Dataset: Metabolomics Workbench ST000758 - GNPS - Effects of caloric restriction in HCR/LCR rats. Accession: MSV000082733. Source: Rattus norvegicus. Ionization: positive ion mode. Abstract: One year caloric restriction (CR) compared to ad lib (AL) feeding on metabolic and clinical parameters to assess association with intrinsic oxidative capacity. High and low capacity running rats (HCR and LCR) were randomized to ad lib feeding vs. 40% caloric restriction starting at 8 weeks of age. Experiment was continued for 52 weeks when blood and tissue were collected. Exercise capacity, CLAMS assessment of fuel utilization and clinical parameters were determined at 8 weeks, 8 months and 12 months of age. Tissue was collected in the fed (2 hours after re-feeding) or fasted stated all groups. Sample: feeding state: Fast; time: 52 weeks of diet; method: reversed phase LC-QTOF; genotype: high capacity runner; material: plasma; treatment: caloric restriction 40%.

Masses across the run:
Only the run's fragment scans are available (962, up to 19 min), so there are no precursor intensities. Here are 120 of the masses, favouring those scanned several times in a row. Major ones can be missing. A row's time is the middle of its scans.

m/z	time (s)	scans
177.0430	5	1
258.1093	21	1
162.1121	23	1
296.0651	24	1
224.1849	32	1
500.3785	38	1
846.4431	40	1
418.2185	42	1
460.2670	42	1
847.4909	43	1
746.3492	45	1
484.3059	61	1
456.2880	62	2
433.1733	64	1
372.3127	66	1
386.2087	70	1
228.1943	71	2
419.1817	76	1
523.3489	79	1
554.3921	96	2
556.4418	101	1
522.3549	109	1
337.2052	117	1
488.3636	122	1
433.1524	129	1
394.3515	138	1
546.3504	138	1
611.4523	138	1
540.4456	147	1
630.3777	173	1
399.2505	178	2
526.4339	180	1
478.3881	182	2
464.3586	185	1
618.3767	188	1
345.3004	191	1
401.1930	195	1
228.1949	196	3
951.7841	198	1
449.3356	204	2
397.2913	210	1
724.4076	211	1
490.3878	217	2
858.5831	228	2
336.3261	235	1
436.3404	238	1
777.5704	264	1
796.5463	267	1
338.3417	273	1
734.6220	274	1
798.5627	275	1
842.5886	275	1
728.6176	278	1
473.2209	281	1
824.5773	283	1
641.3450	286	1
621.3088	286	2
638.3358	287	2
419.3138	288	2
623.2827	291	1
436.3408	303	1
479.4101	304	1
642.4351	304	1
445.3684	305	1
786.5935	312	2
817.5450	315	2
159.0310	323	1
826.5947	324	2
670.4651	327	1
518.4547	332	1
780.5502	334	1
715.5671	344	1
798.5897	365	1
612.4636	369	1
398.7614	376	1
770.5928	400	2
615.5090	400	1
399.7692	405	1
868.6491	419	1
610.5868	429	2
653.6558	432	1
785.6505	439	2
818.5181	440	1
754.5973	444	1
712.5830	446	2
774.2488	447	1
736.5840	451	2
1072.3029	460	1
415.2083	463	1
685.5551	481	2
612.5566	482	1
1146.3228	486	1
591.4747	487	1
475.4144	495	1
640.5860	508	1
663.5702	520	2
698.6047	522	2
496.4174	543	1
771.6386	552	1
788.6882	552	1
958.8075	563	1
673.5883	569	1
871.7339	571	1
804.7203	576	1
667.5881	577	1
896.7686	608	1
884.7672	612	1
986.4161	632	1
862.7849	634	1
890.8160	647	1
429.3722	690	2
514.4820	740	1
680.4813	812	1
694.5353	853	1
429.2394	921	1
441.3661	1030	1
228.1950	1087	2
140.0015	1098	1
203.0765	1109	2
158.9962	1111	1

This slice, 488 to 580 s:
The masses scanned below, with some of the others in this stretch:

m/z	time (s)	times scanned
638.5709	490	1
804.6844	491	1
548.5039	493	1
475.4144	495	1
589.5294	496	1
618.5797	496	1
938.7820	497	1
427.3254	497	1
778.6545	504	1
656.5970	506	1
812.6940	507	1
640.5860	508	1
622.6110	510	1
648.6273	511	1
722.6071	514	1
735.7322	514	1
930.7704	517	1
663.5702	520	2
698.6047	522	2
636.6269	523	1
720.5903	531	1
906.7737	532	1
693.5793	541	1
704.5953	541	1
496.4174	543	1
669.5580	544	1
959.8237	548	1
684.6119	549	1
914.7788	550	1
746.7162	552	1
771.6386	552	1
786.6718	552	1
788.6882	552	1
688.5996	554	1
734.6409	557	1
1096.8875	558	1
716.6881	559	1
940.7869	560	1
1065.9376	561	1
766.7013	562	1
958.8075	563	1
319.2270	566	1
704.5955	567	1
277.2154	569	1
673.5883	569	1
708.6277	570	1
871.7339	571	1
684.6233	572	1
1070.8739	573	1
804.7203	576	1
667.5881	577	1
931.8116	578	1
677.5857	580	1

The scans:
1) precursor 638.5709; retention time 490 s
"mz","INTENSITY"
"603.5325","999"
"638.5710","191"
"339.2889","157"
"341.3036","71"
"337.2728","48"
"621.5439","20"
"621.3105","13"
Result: Ion C39H76NO5+, likely [M+NH4]+ of C39H72O5; structure open. Estimated probability 0.97.
Peak formulas, by exact mass: 638.5710 C39H76NO5+ precursor; 603.5325 C39H71O4+; 341.3036 C21H41O3+; 339.2889 C21H39O3+; 337.2728 C21H37O3+

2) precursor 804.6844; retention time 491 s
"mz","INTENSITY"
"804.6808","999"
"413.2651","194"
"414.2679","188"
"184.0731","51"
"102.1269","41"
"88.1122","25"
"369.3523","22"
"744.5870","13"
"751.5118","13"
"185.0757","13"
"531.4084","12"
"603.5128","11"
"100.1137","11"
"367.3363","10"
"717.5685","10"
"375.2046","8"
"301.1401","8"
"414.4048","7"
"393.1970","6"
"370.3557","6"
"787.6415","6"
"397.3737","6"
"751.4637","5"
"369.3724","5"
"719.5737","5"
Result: Fragments with one fitting formula: 102.1269 C6H16N+, 88.1122 C5H14N+. No confident formula. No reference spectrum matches.

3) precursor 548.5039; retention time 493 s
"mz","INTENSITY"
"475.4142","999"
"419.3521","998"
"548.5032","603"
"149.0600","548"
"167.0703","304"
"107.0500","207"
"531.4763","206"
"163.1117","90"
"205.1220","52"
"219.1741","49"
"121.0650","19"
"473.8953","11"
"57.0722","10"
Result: Ion formula C35H66NO3+; adduct and structure open. Estimated probability 1.00. Likely class: Fatty Acyls.
Peak formulas, by exact mass: 548.5032 C35H66NO3+ precursor; 531.4763 C35H63O3+; 475.4142 C31H55O3+; 419.3521 C27H47O3+; 219.1741 C15H23O+; 205.1220 C13H17O2+; 167.0703 C9H11O3+; 163.1117 C11H15O+; 149.0600 C9H9O2+; 107.0500 C7H7O+

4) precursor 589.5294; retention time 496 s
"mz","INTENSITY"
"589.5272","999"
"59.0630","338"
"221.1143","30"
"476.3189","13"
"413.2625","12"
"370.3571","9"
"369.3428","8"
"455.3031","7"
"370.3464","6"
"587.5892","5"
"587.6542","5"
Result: Ion formula C37H69N2O3+; adduct and structure open. Another ion of the same compound would help confirm this.

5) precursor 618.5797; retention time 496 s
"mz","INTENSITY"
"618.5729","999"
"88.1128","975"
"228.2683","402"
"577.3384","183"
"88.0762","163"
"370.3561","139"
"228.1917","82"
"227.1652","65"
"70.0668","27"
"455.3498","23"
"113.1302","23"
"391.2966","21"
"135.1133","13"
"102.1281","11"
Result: Ranked ion formulas (unconfirmed): C40H76NO3+ 0.74. Top candidate: [M+H]+ of C40H75NO3. If C40H76NO3+: fragment formulas: 228.2683 C15H34N+, 227.1652 C13H23O3+, 88.1128 C5H14N+, 88.0762 C4H10NO+. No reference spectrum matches.

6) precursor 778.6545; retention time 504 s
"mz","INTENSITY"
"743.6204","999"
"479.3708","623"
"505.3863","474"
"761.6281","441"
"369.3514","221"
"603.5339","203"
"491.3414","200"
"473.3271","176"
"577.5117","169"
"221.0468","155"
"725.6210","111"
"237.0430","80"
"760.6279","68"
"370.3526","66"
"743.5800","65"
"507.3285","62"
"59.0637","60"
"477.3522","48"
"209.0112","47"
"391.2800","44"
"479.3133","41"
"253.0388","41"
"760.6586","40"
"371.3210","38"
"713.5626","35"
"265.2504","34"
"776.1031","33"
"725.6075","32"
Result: Ion formula probably C47H88NO7+.
Peak formulas, by exact mass: 761.6281 C47H85O7+; 743.6204 C47H83O6+; 603.5339 C39H71O4+; 505.3863 C31H53O5+; 479.3708 C29H51O5+; 369.3514 C27H45+

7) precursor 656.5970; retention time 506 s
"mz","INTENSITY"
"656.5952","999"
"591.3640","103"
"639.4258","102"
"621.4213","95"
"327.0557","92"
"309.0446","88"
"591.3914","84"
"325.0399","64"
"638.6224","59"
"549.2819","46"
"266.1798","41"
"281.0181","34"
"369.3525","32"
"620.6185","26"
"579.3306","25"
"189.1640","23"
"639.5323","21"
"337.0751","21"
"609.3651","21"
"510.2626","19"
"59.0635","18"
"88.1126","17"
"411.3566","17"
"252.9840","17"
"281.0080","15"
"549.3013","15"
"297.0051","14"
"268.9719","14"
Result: Ion formula probably C41H79NNaO3+. Another ion of the same compound would help confirm this.

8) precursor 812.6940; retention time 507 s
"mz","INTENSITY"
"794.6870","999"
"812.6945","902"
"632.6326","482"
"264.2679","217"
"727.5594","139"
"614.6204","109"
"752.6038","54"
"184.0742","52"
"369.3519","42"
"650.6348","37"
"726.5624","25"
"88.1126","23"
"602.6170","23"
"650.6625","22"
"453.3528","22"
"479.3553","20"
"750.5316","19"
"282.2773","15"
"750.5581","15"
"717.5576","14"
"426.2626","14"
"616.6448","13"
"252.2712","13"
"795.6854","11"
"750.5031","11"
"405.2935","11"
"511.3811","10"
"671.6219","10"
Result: Ion C48H94NO8+, likely [M+H]+ of C48H93NO8; structure open. Estimated probability 0.98.
Peak formulas, by exact mass: 812.6945 C48H94NO8+ precursor; 794.6870 C48H92NO7+; 632.6326 C42H82NO2+; 614.6204 C42H80NO+; 369.3519 C27H45+; 264.2679 C18H34N+

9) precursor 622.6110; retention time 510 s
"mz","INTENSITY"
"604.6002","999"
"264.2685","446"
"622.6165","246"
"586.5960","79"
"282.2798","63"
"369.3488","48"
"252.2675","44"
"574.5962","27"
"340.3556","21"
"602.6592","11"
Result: Level 3: Cer 18:1;O2/22:0 | C40H79NO3 | [M+H]+. Double-bond positions are not determined.
Peak formulas, by exact mass: 622.6165 C40H80NO3+ precursor; 604.6002 C40H78NO2+; 586.5960 C40H76NO+; 282.2798 C18H36NO+; 264.2685 C18H34N+; 252.2675 C17H34N+

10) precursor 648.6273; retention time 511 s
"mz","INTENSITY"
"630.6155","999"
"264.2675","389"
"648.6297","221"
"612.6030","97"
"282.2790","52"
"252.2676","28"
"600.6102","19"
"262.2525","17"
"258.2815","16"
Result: [M+H]+ of Cer 18:1;O2/24:1, C42H81NO3 (rule-based lipid annotation). Double-bond positions are not determined.
Peak formulas, by exact mass: 648.6297 C42H82NO3+ precursor; 630.6155 C42H80NO2+; 282.2790 C18H36NO+; 264.2675 C18H34N+

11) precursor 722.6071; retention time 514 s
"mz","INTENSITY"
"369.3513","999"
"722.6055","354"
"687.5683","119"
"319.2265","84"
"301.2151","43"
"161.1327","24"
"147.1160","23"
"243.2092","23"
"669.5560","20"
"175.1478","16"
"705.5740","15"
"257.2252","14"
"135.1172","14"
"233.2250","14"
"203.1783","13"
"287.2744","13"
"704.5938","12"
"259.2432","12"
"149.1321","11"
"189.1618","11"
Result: Lipid CE 20:4;O2 (C47H76O4, [M+NH4]+); chains and positions are not fixed. Estimated probability 0.93.
Peak formulas, by exact mass: 722.6055 C47H80NO4+ precursor; 687.5683 C47H75O3+; 369.3513 C27H45+; 319.2265 C20H31O3+; 301.2151 C20H29O2+

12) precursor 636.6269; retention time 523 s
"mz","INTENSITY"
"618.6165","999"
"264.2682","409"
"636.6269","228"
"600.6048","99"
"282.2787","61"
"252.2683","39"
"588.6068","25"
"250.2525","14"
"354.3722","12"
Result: Cer 18:1;O2/23:0, C41H81NO3, [M+H]+; ceramide by its class-specific fragments.
Peak formulas, by exact mass: 636.6269 C41H82NO3+ precursor; 618.6165 C41H80NO2+; 600.6048 C41H78NO+; 282.2787 C18H36NO+; 264.2682 C18H34N+

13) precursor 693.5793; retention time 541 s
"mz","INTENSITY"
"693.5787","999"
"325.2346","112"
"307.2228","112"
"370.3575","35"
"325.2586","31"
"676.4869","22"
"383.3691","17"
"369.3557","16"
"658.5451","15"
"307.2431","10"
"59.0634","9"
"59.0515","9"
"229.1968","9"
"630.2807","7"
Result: Ion formula probably C46H77O4+. Another ion of the same compound would help confirm this.

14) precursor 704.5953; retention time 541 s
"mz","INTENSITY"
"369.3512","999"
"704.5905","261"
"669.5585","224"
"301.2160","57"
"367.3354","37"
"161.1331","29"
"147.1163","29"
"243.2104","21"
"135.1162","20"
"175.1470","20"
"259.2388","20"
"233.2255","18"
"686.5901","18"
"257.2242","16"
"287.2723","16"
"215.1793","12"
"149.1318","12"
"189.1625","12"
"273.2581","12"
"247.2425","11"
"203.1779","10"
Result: Lipid CE 20:5;O (C47H74O3, [M+NH4]+); chains and positions are not fixed. Estimated probability 0.94.
Peak formulas, by exact mass: 704.5905 C47H78NO3+ precursor; 669.5585 C47H73O2+; 369.3512 C27H45+; 301.2160 C20H29O2+

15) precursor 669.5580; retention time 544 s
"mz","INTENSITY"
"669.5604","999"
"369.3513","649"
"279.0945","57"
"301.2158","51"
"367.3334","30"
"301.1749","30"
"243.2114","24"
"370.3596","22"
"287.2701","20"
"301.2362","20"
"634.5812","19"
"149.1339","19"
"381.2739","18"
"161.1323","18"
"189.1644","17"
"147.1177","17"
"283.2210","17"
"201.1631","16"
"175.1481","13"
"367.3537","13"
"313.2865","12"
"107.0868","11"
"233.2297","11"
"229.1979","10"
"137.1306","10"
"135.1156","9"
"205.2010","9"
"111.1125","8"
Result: Appears at about the same time as scan 14, and together they fit one molecule, C47H74O3, as [M+NH4]+ there and [M+H-H2O]+ here. That would make the ion C47H73O2+.
Chance of each structure for C47H72O2 [M+H]+: 0.13 CC(C=CC1=C(C)CCCC1(C)C)=CC=CC(C)=CC(=O)OC1CCC2(C)C(=CCC3C2CCC2(C)C(C(C)CCCC(C)C)CCC32)C1; 0.11 CC(C=CC1=C(C)CCCC1(C)C)=CC=CC(C)=CC(=O)OC1CCC2(C)C(=CCC3C4CC(C(C)CCCC(C)C)CC4(C)CCC32)C1; 0.76 not listed
Peak formulas, by exact mass: 669.5604 C47H73O2+ precursor; 369.3513 C27H45+; 301.2158 C20H29O2+

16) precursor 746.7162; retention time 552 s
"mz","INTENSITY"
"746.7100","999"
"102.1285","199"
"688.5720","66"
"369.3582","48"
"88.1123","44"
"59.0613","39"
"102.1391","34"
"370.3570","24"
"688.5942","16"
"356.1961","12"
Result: Fragments with one fitting formula: 102.1285 C6H16N+, 88.1123 C5H14N+, 59.0613 C2H7N2+. No confident formula. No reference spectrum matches.

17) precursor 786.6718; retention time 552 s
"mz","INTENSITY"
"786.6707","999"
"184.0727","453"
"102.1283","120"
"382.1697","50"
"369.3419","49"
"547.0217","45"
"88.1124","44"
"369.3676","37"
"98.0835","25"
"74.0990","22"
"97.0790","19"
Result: Fragments with one fitting formula: 102.1283 C6H16N+, 88.1124 C5H14N+. No confident formula. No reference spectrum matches.

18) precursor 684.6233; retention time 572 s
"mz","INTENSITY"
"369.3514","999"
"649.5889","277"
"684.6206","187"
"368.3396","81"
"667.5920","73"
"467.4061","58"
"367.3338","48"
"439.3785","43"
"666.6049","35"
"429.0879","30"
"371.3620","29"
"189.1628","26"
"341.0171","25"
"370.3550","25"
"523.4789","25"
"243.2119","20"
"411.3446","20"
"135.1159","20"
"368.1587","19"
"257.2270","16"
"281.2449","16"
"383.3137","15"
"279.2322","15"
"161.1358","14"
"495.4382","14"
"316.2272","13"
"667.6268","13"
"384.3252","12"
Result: Probably CE 18:1;O, C45H78O3, as [M+NH4]+. Estimated probability 0.89.
Peak formulas, by exact mass: 649.5889 C45H77O2+; 369.3514 C27H45+

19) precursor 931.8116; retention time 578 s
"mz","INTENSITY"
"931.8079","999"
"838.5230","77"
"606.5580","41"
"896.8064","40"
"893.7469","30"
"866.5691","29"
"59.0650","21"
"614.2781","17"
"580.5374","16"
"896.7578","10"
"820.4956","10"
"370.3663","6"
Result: Ion formula probably C57H107N2O7+. Another ion of the same compound would help confirm this.

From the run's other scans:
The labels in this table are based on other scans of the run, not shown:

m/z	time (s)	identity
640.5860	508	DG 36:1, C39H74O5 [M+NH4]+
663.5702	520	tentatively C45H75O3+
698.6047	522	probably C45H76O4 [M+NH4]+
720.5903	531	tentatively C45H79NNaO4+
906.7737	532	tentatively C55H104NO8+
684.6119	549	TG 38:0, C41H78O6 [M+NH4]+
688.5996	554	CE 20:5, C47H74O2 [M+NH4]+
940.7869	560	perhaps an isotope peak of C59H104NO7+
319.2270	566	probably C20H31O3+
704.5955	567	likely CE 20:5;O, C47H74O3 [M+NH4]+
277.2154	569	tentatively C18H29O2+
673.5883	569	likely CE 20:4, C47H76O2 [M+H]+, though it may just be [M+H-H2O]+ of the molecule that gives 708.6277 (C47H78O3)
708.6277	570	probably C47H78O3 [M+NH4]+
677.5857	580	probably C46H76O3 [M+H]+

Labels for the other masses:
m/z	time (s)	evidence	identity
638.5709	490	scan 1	probably C39H72O5 [M+NH4]+
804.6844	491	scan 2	unlabelled
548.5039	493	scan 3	C35H66NO3+
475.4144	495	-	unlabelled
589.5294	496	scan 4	probably C37H69N2O3+
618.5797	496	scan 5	unlabelled
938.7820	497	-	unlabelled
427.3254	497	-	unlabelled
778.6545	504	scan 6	tentatively C47H88NO7+
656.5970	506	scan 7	tentatively C41H79NNaO3+
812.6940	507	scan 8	probably C48H93NO8 [M+H]+
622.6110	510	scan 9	Cer 18:1;O2/22:0, C40H79NO3 [M+H]+
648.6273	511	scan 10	Cer 18:1;O2/24:1, C42H81NO3 [M+H]+
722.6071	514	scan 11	CE 20:4;O2, C47H76O4 [M+NH4]+
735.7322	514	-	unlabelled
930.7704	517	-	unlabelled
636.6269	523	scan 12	Cer 18:1;O2/23:0, C41H81NO3 [M+H]+
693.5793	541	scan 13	tentatively C46H77O4+
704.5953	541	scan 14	CE 20:5;O, C47H74O3 [M+NH4]+
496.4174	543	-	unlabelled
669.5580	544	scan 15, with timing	probably [M+H-H2O]+ of the molecule that gives 704.5953 (CE 20:5;O)
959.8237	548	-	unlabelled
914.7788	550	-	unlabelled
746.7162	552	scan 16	unlabelled
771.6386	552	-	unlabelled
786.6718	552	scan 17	unlabelled
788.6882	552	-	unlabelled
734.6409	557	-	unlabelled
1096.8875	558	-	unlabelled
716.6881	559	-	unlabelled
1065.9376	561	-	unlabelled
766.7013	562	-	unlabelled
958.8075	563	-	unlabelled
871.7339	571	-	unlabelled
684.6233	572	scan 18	likely CE 18:1;O, C45H78O3 [M+NH4]+
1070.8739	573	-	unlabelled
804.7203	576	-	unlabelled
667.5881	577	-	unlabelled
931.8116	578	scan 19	tentatively C57H107N2O7+

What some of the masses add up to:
- At 541 s, 2 masses probably come from one molecule, CE 20:5;O (C47H74O3): 704.5953 [M+NH4]+ and 669.5580 [M+H-H2O]+.